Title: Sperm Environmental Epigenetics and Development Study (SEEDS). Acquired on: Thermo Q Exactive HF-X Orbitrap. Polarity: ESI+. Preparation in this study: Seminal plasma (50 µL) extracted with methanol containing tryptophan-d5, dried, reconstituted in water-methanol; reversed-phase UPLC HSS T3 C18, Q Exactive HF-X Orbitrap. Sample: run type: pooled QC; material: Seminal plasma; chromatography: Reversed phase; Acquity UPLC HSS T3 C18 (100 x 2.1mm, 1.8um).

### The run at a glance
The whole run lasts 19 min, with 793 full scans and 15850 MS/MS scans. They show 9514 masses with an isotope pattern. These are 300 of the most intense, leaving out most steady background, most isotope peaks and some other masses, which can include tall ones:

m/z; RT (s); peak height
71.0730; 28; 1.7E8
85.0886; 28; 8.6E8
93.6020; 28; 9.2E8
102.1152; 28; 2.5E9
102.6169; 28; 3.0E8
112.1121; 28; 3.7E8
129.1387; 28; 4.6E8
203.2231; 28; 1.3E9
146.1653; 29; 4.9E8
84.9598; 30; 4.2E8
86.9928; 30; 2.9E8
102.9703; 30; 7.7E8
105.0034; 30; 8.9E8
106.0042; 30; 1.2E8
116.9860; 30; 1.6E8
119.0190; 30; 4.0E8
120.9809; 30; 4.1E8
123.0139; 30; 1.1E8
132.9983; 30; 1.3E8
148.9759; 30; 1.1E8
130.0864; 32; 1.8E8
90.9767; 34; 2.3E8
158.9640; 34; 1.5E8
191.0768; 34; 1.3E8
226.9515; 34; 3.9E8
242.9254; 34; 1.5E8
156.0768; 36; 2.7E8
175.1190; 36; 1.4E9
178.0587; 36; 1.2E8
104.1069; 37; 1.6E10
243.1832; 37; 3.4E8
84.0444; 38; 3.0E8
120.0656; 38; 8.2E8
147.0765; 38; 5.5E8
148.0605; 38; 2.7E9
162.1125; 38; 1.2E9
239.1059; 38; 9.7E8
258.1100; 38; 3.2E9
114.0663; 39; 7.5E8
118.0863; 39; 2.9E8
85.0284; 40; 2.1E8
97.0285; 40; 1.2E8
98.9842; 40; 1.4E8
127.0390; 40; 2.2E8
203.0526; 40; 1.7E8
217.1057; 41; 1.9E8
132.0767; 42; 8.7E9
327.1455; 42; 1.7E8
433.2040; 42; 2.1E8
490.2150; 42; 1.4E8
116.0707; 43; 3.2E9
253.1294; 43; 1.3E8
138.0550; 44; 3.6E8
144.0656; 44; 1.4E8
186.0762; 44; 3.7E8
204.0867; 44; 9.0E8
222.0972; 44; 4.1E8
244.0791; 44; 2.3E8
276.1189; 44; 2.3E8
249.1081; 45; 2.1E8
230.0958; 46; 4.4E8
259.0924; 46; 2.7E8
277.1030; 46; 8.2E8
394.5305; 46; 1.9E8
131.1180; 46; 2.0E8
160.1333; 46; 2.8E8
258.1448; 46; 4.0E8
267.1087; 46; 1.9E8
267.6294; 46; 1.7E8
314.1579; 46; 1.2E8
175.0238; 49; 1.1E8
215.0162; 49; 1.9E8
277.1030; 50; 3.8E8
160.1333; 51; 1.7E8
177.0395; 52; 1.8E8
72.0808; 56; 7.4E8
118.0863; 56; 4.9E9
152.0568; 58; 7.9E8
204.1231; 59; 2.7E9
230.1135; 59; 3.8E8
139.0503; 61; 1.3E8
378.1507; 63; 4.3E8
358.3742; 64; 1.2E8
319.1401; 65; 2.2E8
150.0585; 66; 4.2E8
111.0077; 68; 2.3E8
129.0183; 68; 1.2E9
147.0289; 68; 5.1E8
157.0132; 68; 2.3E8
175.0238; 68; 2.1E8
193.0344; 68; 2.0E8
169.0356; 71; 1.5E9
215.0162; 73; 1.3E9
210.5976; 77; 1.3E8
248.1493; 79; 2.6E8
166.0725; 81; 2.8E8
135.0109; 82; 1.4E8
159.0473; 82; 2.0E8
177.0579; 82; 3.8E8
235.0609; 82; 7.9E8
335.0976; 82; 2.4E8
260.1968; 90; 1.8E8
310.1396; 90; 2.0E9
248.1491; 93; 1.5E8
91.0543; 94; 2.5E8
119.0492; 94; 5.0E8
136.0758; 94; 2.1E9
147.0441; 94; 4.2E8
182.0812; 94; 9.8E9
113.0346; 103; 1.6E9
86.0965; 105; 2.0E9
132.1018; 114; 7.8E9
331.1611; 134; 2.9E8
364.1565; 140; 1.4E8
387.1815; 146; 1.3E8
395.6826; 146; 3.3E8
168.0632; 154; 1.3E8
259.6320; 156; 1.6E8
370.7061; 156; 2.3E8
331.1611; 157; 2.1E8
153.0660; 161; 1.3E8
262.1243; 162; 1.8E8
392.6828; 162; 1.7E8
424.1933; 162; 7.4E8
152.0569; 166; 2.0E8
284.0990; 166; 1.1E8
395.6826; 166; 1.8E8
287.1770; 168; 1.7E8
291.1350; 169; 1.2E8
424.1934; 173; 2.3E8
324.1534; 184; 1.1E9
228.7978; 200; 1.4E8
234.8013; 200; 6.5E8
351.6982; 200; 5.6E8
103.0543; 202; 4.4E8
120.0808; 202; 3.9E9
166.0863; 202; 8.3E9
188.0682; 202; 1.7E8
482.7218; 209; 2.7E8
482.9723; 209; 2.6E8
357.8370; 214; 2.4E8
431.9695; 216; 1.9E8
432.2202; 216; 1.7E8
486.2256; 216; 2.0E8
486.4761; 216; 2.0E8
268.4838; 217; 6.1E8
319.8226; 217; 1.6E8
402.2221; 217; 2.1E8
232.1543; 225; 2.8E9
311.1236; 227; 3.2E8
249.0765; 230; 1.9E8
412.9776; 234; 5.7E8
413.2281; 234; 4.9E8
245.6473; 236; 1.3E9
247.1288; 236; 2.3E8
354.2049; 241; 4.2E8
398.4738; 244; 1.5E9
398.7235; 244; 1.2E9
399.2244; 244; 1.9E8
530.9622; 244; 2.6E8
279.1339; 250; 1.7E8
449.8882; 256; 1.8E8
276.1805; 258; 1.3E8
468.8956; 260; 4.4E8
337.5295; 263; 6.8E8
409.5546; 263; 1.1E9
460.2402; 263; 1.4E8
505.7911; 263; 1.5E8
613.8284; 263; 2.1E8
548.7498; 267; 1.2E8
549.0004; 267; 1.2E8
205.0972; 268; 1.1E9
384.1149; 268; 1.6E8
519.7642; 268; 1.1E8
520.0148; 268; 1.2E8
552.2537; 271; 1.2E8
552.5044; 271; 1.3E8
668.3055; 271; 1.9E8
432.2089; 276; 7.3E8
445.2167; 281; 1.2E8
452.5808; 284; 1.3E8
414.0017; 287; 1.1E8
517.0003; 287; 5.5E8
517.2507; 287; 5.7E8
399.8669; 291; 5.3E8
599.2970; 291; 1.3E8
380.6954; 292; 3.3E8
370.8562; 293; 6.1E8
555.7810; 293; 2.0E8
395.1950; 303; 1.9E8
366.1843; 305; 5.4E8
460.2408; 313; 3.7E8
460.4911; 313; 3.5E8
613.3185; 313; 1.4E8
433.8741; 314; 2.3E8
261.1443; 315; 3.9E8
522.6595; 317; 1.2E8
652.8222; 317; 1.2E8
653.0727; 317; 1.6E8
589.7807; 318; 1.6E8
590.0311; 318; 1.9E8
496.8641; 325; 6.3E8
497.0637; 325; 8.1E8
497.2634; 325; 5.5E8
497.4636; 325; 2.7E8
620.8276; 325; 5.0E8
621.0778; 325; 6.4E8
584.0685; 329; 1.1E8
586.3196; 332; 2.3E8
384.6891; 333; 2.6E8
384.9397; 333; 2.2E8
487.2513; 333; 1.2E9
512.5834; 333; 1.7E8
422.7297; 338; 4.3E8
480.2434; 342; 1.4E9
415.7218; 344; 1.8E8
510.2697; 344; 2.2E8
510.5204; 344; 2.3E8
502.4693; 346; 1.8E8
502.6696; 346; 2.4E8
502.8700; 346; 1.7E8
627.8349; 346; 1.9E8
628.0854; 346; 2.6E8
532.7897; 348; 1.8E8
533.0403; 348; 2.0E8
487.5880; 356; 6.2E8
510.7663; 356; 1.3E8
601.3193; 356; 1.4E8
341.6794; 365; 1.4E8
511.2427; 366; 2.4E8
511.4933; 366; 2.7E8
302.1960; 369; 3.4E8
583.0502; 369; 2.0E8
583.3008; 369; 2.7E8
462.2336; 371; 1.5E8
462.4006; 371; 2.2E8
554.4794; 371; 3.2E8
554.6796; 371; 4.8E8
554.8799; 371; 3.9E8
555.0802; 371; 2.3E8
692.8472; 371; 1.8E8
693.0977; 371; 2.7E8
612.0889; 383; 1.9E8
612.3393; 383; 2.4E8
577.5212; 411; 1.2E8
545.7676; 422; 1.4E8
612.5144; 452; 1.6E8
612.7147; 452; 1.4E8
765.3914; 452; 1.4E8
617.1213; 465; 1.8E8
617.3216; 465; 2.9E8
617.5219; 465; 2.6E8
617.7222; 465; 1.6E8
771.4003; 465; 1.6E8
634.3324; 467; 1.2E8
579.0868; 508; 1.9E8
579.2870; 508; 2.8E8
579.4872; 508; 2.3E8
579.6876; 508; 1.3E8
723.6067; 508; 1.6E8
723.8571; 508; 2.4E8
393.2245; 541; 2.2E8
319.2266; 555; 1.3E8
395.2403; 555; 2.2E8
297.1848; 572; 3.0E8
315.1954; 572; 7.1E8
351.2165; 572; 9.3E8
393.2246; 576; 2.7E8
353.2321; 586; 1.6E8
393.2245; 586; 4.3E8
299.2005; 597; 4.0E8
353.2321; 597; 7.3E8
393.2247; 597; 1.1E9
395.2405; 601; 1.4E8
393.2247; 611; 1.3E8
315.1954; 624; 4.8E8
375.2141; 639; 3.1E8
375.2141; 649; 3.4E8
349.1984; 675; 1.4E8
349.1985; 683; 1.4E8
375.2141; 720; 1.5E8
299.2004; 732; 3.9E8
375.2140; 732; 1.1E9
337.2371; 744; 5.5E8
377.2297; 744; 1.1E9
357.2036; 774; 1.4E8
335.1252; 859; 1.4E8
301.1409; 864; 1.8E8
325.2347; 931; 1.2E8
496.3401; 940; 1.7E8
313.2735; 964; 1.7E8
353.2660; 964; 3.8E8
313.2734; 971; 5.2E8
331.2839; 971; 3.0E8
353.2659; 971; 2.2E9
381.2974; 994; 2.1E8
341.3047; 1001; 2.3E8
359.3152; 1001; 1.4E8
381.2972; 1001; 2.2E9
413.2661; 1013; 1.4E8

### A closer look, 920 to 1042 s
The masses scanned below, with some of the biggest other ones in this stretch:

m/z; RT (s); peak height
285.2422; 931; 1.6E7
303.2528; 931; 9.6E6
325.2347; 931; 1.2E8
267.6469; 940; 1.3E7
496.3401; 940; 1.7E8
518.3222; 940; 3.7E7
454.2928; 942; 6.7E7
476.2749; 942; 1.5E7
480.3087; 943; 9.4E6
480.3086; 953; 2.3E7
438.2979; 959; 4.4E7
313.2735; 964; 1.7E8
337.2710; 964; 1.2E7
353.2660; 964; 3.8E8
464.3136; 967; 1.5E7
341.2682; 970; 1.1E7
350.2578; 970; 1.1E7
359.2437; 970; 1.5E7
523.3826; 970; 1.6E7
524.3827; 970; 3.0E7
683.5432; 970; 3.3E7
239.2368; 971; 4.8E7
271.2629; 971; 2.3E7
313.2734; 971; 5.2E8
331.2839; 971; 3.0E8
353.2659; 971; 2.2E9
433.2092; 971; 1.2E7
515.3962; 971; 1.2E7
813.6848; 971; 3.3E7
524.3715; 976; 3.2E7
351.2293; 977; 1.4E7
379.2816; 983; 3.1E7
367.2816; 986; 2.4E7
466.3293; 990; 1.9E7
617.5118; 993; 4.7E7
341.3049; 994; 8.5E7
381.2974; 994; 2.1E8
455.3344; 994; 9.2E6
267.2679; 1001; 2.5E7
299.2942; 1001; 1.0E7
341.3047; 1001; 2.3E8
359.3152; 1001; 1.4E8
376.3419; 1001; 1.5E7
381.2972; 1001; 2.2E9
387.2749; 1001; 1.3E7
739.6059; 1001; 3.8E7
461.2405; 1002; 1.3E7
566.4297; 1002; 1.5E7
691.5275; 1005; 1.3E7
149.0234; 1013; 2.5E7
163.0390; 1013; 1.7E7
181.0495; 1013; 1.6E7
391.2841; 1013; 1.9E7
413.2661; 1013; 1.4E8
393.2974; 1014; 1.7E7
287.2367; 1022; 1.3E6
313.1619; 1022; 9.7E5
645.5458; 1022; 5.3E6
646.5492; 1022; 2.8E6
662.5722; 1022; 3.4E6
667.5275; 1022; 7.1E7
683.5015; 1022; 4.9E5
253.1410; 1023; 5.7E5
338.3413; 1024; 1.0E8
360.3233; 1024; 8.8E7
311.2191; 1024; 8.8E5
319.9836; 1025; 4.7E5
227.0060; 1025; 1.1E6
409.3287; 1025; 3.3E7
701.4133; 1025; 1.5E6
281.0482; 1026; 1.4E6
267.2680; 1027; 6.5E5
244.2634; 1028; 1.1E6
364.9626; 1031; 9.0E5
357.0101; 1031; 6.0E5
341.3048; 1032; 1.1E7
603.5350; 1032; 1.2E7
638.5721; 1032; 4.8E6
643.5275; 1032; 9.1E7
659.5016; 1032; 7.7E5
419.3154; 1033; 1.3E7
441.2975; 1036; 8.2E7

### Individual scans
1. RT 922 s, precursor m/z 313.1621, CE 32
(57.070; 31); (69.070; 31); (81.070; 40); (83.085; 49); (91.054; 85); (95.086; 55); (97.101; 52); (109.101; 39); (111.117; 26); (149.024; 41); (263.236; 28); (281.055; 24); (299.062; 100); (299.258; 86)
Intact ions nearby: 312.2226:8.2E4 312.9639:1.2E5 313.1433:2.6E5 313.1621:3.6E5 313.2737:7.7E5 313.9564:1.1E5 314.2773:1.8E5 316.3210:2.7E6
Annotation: Low-mass fragments fit 111.117 C8H15+, 109.101 C8H13+, 97.101 C7H13+, 95.086 C7H11+, 91.054 C7H7+, 83.085 C6H11+, 81.070 C6H9+, 69.070 C5H9+, 57.070 C4H9+. Commonly read as 91.054 (benzyl or tropylium), though other structures fit. The spectrum may be mixed.

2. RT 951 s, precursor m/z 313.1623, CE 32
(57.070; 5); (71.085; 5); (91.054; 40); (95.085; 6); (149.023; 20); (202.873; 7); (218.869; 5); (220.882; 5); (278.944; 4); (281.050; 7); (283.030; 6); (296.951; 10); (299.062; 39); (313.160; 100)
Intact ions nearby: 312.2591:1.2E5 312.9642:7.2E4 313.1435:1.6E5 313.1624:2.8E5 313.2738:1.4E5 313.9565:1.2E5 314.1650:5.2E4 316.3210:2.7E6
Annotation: Low-mass fragments fit 91.054 C7H7+, 71.085 C5H11+, 57.070 C4H9+. Commonly read as 91.054 (benzyl or tropylium), though other structures fit. The spectrum may be mixed.

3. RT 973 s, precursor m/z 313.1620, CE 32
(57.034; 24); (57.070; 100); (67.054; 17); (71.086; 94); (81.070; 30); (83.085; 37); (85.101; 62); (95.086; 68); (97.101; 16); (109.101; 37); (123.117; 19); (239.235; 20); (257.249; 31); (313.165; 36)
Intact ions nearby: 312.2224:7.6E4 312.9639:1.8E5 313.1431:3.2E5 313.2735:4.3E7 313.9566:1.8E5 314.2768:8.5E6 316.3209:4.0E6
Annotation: Tentative composition C14H26NaO6+. This spectrum alone may not be enough to confirm it. Estimated probability 0.70. The spectrum may be mixed.
Fragment ions:
- m/z 57.034 C3H5O+
- m/z 57.070 C4H9+
- m/z 67.054 C5H7+
- m/z 71.086 C5H11+
- m/z 81.070 C6H9+
- m/z 83.085 C6H11+
- m/z 85.101 C6H13+
- m/z 95.086 C7H11+
- m/z 97.101 C7H13+
- m/z 109.101 C8H13+
- m/z 123.117 C9H15+
- m/z 313.165 C14H26NaO6+ (precursor)

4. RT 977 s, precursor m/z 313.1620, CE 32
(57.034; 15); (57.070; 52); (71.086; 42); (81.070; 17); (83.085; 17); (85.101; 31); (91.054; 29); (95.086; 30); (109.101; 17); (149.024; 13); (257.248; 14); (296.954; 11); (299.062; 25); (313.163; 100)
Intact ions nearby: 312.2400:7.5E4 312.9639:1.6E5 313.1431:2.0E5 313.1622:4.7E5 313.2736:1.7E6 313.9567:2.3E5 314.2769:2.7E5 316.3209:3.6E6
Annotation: Tentative composition C14H26NaO6+. This spectrum alone may not be enough to confirm it. Estimated probability 0.80. The spectrum may be mixed.
Fragment ions:
- m/z 57.034 C3H5O+
- m/z 57.070 C4H9+
- m/z 71.086 C5H11+
- m/z 81.070 C6H9+
- m/z 83.085 C6H11+
- m/z 85.101 C6H13+
- m/z 91.054 C7H7+
- m/z 95.086 C7H11+
- m/z 109.101 C8H13+
- m/z 313.163 C14H26NaO6+ (precursor)

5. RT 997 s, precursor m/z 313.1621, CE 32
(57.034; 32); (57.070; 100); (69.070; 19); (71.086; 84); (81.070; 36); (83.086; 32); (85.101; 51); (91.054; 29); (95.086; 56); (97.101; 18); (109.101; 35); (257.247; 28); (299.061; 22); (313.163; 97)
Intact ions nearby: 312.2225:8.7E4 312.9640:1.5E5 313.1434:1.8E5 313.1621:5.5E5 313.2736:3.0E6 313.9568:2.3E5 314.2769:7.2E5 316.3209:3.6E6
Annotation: Tentative composition C14H26NaO6+. This spectrum alone may not be enough to confirm it. Estimated probability 0.63. The spectrum may be mixed.
Fragment ions:
- m/z 57.034 C3H5O+
- m/z 57.070 C4H9+
- m/z 69.070 C5H9+
- m/z 71.086 C5H11+
- m/z 81.070 C6H9+
- m/z 83.086 C6H11+
- m/z 85.101 C6H13+
- m/z 91.054 C7H7+
- m/z 95.086 C7H11+
- m/z 97.101 C7H13+
- m/z 109.101 C8H13+
- m/z 313.163 C14H26NaO6+ (precursor)

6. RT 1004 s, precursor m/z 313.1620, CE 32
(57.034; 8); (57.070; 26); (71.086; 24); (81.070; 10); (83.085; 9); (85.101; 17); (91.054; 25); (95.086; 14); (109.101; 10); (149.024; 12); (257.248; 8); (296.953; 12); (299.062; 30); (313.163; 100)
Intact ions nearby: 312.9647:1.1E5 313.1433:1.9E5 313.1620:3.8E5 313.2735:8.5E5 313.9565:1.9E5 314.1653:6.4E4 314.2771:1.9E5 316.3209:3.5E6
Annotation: Low-mass fragments fit 109.101 C8H13+, 95.086 C7H11+, 91.054 C7H7+, 85.101 C6H13+, 83.085 C6H11+, 81.070 C6H9+, 71.086 C5H11+, 57.070 C4H9+, 57.034 C3H5O+. Commonly read as 91.054 (benzyl or tropylium), though other structures fit. The spectrum may be mixed.

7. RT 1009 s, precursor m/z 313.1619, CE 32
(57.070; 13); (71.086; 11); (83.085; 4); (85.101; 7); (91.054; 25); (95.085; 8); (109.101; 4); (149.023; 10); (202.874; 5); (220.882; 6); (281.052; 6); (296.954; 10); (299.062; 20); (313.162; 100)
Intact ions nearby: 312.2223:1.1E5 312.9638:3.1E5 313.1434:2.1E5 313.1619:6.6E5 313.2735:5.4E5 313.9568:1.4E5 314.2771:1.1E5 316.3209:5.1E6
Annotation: Low-mass fragments fit 109.101 C8H13+, 91.054 C7H7+, 85.101 C6H13+, 83.085 C6H11+, 71.086 C5H11+, 57.070 C4H9+. Commonly read as 91.054 (benzyl or tropylium), though other structures fit. The spectrum may be mixed.

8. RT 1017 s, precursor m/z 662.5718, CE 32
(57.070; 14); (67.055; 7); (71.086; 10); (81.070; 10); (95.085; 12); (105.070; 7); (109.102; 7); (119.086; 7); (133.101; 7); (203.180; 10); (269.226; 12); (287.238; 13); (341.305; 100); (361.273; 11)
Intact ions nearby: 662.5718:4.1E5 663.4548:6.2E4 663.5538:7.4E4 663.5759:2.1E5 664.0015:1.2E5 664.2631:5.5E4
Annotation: Tentative: DG 18:0_20:4 (C41H72O5, [M+NH4]+). (diacylglycerol).
Fragment ions:
- m/z 95.085 C7H11+
- m/z 105.070 C8H9+
- m/z 109.102 C8H13+
- m/z 119.086 C9H11+
- m/z 133.101 C10H13+
- m/z 203.180 C15H23+
- m/z 269.226 C20H29+
- m/z 287.238 C20H31O+
- m/z 341.305 C21H41O3+
- m/z 361.273 C23H37O3+

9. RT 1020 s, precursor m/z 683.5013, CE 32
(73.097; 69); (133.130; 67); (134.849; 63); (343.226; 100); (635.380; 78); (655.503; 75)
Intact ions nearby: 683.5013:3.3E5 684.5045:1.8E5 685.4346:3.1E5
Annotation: Comes out with scan 8, and the two masses fit one molecule, C41H72O5, as [M+NH4]+ there and [M+K]+ here. The ion is then C41H72KO5+.

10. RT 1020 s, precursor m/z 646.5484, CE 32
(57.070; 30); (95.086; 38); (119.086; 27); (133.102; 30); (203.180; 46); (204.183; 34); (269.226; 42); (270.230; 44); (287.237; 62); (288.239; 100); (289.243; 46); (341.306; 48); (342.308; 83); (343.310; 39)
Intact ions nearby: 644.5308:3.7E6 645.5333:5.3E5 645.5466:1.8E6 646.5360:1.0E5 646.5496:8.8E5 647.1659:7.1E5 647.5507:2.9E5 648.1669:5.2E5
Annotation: The ion is C41H73O5+. Estimated probability 0.91. Likely class: Glycerolipids. What was isolated is the M+1 isotope of that ion. The spectrum may be mixed.

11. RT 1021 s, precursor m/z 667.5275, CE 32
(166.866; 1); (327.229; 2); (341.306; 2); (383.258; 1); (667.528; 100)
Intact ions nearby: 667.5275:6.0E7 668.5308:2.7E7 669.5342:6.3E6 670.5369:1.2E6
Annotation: Comes out with scan 8, and together they fit one molecule, C41H72O5, as [M+NH4]+ there and [M+Na]+ here. The ion is then C41H72NaO5+.
Fragment ions:
- m/z 327.229 C20H32NaO2+
- m/z 341.306 C21H41O3+
- m/z 667.528 C41H72NaO5+ (precursor)

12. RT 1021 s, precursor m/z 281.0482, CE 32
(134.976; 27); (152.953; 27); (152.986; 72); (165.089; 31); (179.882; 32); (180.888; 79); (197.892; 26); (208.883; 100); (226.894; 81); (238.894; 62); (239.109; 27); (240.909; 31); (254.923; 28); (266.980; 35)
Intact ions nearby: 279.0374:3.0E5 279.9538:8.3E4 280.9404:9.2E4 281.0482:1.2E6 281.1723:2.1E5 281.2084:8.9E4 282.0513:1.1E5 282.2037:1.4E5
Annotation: Likely inorganic or metal-containing ion. Estimated probability 0.80.

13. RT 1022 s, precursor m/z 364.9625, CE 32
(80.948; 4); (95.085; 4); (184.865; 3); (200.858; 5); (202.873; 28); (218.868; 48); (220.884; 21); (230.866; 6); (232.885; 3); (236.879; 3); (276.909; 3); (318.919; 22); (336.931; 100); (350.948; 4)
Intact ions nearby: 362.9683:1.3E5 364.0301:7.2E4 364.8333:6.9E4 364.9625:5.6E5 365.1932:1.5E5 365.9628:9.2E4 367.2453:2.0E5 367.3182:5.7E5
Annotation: Likely inorganic or metal-containing ion. Estimated probability 0.80.

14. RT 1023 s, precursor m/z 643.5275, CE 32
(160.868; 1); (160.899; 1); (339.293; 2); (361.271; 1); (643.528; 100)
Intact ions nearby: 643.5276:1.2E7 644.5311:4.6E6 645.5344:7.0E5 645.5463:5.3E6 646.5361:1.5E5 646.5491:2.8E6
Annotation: The ion is C39H72NaO5+. This scan alone may not settle the call.

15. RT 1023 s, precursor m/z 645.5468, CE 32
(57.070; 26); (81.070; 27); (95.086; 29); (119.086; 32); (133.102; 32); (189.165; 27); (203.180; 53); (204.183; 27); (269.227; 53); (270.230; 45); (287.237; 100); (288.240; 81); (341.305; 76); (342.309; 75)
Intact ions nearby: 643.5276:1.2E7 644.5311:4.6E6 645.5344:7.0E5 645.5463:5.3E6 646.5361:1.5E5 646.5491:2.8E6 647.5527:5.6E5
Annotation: Appears at about the same time as scan 8, and together they fit one molecule, C41H72O5, as [M+NH4]+ there and [M+H]+ here. So this ion is probably C41H73O5+.
Fragment ions:
- m/z 57.070 C4H9+
- m/z 81.070 C6H9+
- m/z 95.086 C7H11+
- m/z 119.086 C9H11+
- m/z 133.102 C10H13+
- m/z 189.165 C14H21+
- m/z 203.180 C15H23+
- m/z 269.227 C20H29+
- m/z 287.237 C20H31O+
- m/z 341.305 C21H41O3+

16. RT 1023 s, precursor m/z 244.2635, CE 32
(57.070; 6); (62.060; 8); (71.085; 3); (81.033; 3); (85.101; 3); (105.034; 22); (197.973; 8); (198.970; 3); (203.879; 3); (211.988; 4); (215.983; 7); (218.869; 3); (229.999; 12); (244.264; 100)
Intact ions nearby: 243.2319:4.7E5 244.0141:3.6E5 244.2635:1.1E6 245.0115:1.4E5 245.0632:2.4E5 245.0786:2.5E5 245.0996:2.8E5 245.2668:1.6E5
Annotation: Ion C15H34NO+, likely [M+H]+ of C15H33NO; structure open.

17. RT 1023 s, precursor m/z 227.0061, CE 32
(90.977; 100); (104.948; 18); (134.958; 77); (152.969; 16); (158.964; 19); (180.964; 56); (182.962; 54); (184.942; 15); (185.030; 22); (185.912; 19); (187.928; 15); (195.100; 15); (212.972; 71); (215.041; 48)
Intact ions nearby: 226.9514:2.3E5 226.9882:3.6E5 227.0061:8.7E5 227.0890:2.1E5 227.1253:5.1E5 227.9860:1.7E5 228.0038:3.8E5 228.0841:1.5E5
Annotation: Likely inorganic or metal-containing ion. Estimated probability 0.80. The spectrum may be mixed.

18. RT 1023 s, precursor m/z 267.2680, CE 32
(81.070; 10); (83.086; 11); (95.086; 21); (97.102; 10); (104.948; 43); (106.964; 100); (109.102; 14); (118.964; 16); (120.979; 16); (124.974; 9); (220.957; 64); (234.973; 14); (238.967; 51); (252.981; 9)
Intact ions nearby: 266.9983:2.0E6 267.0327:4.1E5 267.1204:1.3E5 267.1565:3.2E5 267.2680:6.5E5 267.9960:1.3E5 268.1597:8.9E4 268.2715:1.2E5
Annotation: Tentative composition C18H35O+. Much of the strong signal is not assigned to this ion. The spectrum may be mixed.

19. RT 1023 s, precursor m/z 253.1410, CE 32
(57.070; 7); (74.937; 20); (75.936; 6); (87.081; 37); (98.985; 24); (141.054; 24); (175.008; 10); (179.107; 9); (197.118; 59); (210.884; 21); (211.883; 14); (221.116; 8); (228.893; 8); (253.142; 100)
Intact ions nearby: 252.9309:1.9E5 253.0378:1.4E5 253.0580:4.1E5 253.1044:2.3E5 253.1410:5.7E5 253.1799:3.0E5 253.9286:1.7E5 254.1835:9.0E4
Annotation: Tentative composition C12H22NaO4+. This spectrum alone may not be enough to confirm it. Estimated probability 0.73. The spectrum may be mixed.
Fragment ions:
- m/z 57.070 C4H9+
- m/z 87.081 C5H11O+
- m/z 141.054 C7H9O3+
- m/z 179.107 C11H15O2+
- m/z 197.118 C11H17O3+
- m/z 221.116 C11H18NaO3+ (CH4O lost)
- m/z 253.142 C12H22NaO4+ (precursor)

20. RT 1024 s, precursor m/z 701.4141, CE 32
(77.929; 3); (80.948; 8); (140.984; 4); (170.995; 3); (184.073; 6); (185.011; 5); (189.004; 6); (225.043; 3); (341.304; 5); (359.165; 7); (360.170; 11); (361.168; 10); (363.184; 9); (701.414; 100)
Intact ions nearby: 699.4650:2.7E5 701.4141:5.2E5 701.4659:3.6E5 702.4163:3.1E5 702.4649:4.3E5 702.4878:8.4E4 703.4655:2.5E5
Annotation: No annotation.

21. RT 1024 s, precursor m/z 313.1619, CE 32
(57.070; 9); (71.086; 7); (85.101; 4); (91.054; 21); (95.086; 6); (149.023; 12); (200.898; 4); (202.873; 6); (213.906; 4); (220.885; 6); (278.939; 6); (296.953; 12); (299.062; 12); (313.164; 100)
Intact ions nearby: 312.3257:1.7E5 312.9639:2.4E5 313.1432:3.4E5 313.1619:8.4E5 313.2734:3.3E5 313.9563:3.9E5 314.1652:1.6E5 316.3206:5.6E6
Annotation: Low-mass fragments fit 95.086 C7H11+, 91.054 C7H7+, 85.101 C6H13+, 71.086 C5H11+, 57.070 C4H9+. Commonly read as 91.054 (benzyl or tropylium), though other structures fit. The spectrum may be mixed.

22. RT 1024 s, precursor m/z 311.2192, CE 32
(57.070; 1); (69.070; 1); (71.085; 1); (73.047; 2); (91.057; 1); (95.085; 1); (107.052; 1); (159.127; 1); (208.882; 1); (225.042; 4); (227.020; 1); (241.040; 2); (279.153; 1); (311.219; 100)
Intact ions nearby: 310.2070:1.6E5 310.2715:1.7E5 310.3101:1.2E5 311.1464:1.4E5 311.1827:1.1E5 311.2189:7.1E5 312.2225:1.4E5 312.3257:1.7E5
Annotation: Reads as magnesium adduct ion (MgC18H32ONa+). Estimated probability 0.97.

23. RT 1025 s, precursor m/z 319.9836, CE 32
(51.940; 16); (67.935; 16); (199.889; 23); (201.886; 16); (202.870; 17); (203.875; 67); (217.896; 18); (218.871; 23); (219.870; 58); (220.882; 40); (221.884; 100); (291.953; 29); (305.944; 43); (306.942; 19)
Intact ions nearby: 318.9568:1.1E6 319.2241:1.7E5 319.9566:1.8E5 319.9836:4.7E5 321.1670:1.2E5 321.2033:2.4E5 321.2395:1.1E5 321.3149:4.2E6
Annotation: Likely inorganic or metal-containing ion. Estimated probability 0.80.

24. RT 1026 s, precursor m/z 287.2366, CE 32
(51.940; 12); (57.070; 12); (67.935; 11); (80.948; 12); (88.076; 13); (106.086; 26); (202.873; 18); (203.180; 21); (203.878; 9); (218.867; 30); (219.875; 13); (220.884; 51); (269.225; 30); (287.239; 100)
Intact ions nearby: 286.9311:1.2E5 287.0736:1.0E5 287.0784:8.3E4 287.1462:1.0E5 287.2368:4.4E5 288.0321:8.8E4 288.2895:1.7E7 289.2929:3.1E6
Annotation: Appears at about the same time as scan 8, which has this ion among its fragments, so it may be a piece broken off in the ion source. Without that clue: Low-mass fragments fit 57.070 C4H9+.

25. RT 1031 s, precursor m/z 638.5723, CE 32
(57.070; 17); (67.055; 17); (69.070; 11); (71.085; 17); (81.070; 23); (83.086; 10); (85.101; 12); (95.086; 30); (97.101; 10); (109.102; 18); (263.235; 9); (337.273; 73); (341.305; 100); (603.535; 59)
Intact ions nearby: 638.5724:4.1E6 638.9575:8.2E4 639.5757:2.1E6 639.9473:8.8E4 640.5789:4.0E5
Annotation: Comes out with scan 14, and the two masses fit one molecule, C39H72O5, as [M+Na]+ there and [M+NH4]+ here. DG 18:0_18:2, C39H72O5, [M+NH4]+; diacylglycerol by its class-specific fragments.
Fragment ions:
- m/z 57.070 C4H9+
- m/z 67.055 C5H7+
- m/z 69.070 C5H9+
- m/z 71.085 C5H11+
- m/z 81.070 C6H9+
- m/z 83.086 C6H11+
- m/z 85.101 C6H13+
- m/z 95.086 C7H11+
- m/z 97.101 C7H13+
- m/z 109.102 C8H13+
- m/z 337.273 C21H37O3+
- m/z 341.305 C21H41O3+
- m/z 603.535 C39H71O4+ (H2O + NH3 lost)

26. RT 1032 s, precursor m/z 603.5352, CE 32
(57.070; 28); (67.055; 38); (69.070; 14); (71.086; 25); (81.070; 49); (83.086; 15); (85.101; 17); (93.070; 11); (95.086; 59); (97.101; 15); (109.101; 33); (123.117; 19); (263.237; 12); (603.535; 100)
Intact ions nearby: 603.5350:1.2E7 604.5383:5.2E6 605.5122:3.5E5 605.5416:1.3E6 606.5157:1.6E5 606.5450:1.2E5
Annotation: Appears at about the same time as scan 25, and the two masses fit one molecule, C39H72O5, as [M+NH4]+ there and [M+H-H2O]+ here. So this ion is probably C39H71O4+.
Fragment ions:
- m/z 57.070 C4H9+
- m/z 67.055 C5H7+
- m/z 69.070 C5H9+
- m/z 71.086 C5H11+
- m/z 81.070 C6H9+
- m/z 83.086 C6H11+
- m/z 85.101 C6H13+
- m/z 93.070 C7H9+
- m/z 95.086 C7H11+
- m/z 97.101 C7H13+
- m/z 109.101 C8H13+
- m/z 123.117 C9H15+
- m/z 263.237 C18H31O+
- m/z 603.535 C39H71O4+ (precursor)

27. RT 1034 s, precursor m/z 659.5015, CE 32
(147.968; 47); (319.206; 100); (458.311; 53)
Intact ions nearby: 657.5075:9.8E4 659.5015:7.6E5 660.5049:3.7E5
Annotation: Comes out with scan 25, and together they fit one molecule, C39H72O5, as [M+NH4]+ there and [M+K]+ here. The ion is then C39H72KO5+.

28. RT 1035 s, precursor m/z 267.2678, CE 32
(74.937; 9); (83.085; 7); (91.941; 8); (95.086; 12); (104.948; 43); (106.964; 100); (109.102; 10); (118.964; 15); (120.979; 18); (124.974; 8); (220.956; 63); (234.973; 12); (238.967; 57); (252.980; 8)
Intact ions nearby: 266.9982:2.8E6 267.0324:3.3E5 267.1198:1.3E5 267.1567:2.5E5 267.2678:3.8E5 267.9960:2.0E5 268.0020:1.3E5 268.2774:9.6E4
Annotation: Tentative composition C18H35O+. Much of the strong signal is not assigned to this ion. The spectrum may be mixed.

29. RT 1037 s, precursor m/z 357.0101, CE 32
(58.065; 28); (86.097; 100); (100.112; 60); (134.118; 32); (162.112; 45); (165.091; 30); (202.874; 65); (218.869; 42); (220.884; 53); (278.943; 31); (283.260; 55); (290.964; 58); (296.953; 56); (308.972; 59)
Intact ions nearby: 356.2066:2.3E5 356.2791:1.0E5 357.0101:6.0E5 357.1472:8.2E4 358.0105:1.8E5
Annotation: Likely inorganic or metal-containing ion. Estimated probability 0.80.

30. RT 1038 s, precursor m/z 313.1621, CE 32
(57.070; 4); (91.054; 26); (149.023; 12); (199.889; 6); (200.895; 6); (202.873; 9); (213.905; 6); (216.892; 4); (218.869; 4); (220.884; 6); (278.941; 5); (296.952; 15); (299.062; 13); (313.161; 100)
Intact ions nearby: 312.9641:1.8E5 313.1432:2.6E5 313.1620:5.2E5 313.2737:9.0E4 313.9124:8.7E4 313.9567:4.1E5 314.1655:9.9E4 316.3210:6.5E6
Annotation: Low-mass fragments fit 91.054 C7H7+, 57.070 C4H9+. Commonly read as 91.054 (benzyl or tropylium), though other structures fit. The spectrum may be mixed.

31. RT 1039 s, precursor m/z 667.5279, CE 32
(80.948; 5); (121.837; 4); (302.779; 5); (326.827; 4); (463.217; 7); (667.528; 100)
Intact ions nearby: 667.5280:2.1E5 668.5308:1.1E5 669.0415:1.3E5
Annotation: This mass peaks at the same time as that of scan 8, and the two masses fit one molecule, C41H72O5, as [M+NH4]+ there and [M+Na]+ here. From this scan alone: Likely inorganic or metal-containing ion. Estimated probability 0.65.

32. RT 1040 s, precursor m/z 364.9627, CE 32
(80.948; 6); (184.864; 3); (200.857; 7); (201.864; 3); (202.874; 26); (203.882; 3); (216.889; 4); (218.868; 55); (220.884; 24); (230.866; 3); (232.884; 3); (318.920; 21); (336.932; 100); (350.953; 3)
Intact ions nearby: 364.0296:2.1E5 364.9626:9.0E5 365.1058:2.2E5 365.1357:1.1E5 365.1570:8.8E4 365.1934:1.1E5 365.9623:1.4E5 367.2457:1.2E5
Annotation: Likely inorganic or metal-containing ion. Estimated probability 0.80.

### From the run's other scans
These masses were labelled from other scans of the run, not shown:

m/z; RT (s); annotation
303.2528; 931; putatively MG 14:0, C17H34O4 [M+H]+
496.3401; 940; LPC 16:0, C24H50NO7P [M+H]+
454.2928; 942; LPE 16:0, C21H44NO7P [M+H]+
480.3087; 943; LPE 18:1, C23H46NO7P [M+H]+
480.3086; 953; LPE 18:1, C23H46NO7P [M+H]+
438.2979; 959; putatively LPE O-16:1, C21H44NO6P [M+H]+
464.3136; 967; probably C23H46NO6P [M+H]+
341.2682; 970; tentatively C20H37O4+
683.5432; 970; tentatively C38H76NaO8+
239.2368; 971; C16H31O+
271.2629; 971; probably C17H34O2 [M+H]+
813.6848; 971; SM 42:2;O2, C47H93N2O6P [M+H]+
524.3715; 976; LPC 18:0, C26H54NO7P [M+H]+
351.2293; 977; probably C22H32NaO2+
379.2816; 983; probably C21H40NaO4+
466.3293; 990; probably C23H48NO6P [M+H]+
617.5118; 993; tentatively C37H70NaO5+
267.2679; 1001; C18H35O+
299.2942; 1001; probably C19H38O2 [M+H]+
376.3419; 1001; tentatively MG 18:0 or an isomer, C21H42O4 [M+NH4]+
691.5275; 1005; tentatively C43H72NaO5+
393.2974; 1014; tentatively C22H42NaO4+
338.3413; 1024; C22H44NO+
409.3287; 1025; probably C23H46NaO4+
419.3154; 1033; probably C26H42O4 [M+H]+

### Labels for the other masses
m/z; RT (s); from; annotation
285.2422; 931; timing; probably [M+H-H2O]+ of the molecule that gives 303.2528 (putatively MG 14:0)
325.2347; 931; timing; probably [M+Na]+ of the molecule that gives 303.2528 (putatively MG 14:0)
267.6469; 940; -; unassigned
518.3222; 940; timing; probably [M+Na]+ of the molecule that gives 496.3401 (LPC 16:0)
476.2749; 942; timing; probably [M+Na]+ of the molecule that gives 454.2928 (LPE 16:0)
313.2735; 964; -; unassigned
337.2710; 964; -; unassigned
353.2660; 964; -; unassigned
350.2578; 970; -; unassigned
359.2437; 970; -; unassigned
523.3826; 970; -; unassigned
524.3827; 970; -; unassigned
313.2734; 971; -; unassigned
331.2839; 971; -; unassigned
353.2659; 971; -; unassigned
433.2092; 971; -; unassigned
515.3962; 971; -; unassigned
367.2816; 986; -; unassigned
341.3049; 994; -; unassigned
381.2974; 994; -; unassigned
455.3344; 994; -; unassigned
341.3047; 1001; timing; probably [M+H-H2O]+ of the molecule that gives 376.3419 (tentatively MG 18:0 or an isomer)
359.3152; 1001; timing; probably [M+H]+ of the molecule that gives 376.3419 (tentatively MG 18:0 or an isomer)
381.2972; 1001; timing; probably [M+Na]+ of the molecule that gives 376.3419 (tentatively MG 18:0 or an isomer)
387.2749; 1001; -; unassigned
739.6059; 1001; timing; probably [2M+Na]+ of the molecule that gives 376.3419 (tentatively MG 18:0 or an isomer)
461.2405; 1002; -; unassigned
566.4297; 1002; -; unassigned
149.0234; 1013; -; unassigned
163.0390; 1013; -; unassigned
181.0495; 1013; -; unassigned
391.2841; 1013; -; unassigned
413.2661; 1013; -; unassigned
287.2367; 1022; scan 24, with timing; probably an in-source fragment of the molecule that gives 662.5722 (tentatively DG 18:0_20:4 or an isomer)
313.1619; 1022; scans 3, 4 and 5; tentatively C14H26NaO6+ (the spectrum may be mixed)
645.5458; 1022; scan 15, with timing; probably [M+H]+ of the molecule that gives 662.5722 (tentatively DG 18:0_20:4 or an isomer)
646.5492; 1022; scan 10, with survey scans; probably an isotope peak of 645.5458
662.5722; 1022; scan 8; tentatively DG 18:0_20:4 or an isomer, C41H72O5 [M+NH4]+
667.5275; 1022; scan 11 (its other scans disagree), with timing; probably [M+Na]+ of the molecule that gives 662.5722 (tentatively DG 18:0_20:4 or an isomer)
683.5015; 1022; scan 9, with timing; probably [M+K]+ of the molecule that gives 662.5722 (tentatively DG 18:0_20:4 or an isomer)
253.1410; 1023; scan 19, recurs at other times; tentatively C12H22NaO4+ (the spectrum may be mixed) (perhaps background, or a peak's tail)
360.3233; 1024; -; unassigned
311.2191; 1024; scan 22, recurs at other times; probably a magnesium adduct ion (perhaps background, or a peak's tail)
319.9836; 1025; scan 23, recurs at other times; probably an inorganic or metal-containing ion (perhaps background, or a peak's tail)
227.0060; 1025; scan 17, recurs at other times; probably an inorganic or metal-containing ion (perhaps background, or a peak's tail)
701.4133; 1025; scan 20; unassigned
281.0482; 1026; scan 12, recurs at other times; probably an inorganic or metal-containing ion (perhaps background, or a peak's tail)
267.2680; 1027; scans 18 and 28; tentatively C18H35O+ (the spectrum may be mixed)
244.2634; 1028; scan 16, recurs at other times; probably C15H33NO [M+H]+ (perhaps background, or a peak's tail)
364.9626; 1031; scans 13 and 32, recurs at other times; probably an inorganic or metal-containing ion (perhaps background, or a peak's tail)
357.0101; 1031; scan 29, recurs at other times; probably an inorganic or metal-containing ion (perhaps background, or a peak's tail)
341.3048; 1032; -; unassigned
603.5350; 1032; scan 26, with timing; probably [M+H-H2O]+ of the molecule that gives 638.5721 (DG 18:0_18:2)
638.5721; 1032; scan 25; DG 18:0_18:2, C39H72O5 [M+NH4]+
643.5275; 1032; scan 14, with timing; probably [M+Na]+ of the molecule that gives 638.5721 (DG 18:0_18:2)
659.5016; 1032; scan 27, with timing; probably [M+K]+ of the molecule that gives 638.5721 (DG 18:0_18:2)
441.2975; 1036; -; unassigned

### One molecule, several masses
- At 931 s, 3 masses probably come from one molecule, putatively MG 14:0 (C17H34O4): 303.2528 [M+H]+, 325.2347 [M+Na]+ and 285.2422 [M+H-H2O]+.
- At 940 s, 2 masses probably come from one molecule, LPC 16:0 (C24H50NO7P): 496.3401 [M+H]+ and 518.3222 [M+Na]+.
- At 942 s, 2 masses probably come from one molecule, LPE 16:0 (C21H44NO7P): 454.2928 [M+H]+ and 476.2749 [M+Na]+.
- At 1001 s, 5 masses probably come from one molecule, tentatively MG 18:0 or an isomer (C21H42O4): 376.3419 [M+NH4]+, 359.3152 [M+H]+, 381.2972 [M+Na]+, 341.3047 [M+H-H2O]+ and 739.6059 [2M+Na]+.
- At 1022 s, 5 masses probably come from one molecule, tentatively DG 18:0_20:4 or an isomer (C41H72O5): 662.5722 [M+NH4]+, 645.5458 [M+H]+, 667.5275 [M+Na]+, 683.5015 [M+K]+ and 287.2367 fragment.
- At 1032 s, 4 masses probably come from one molecule, DG 18:0_18:2 (C39H72O5): 638.5721 [M+NH4]+, 643.5275 [M+Na]+, 659.5016 [M+K]+ and 603.5350 [M+H-H2O]+.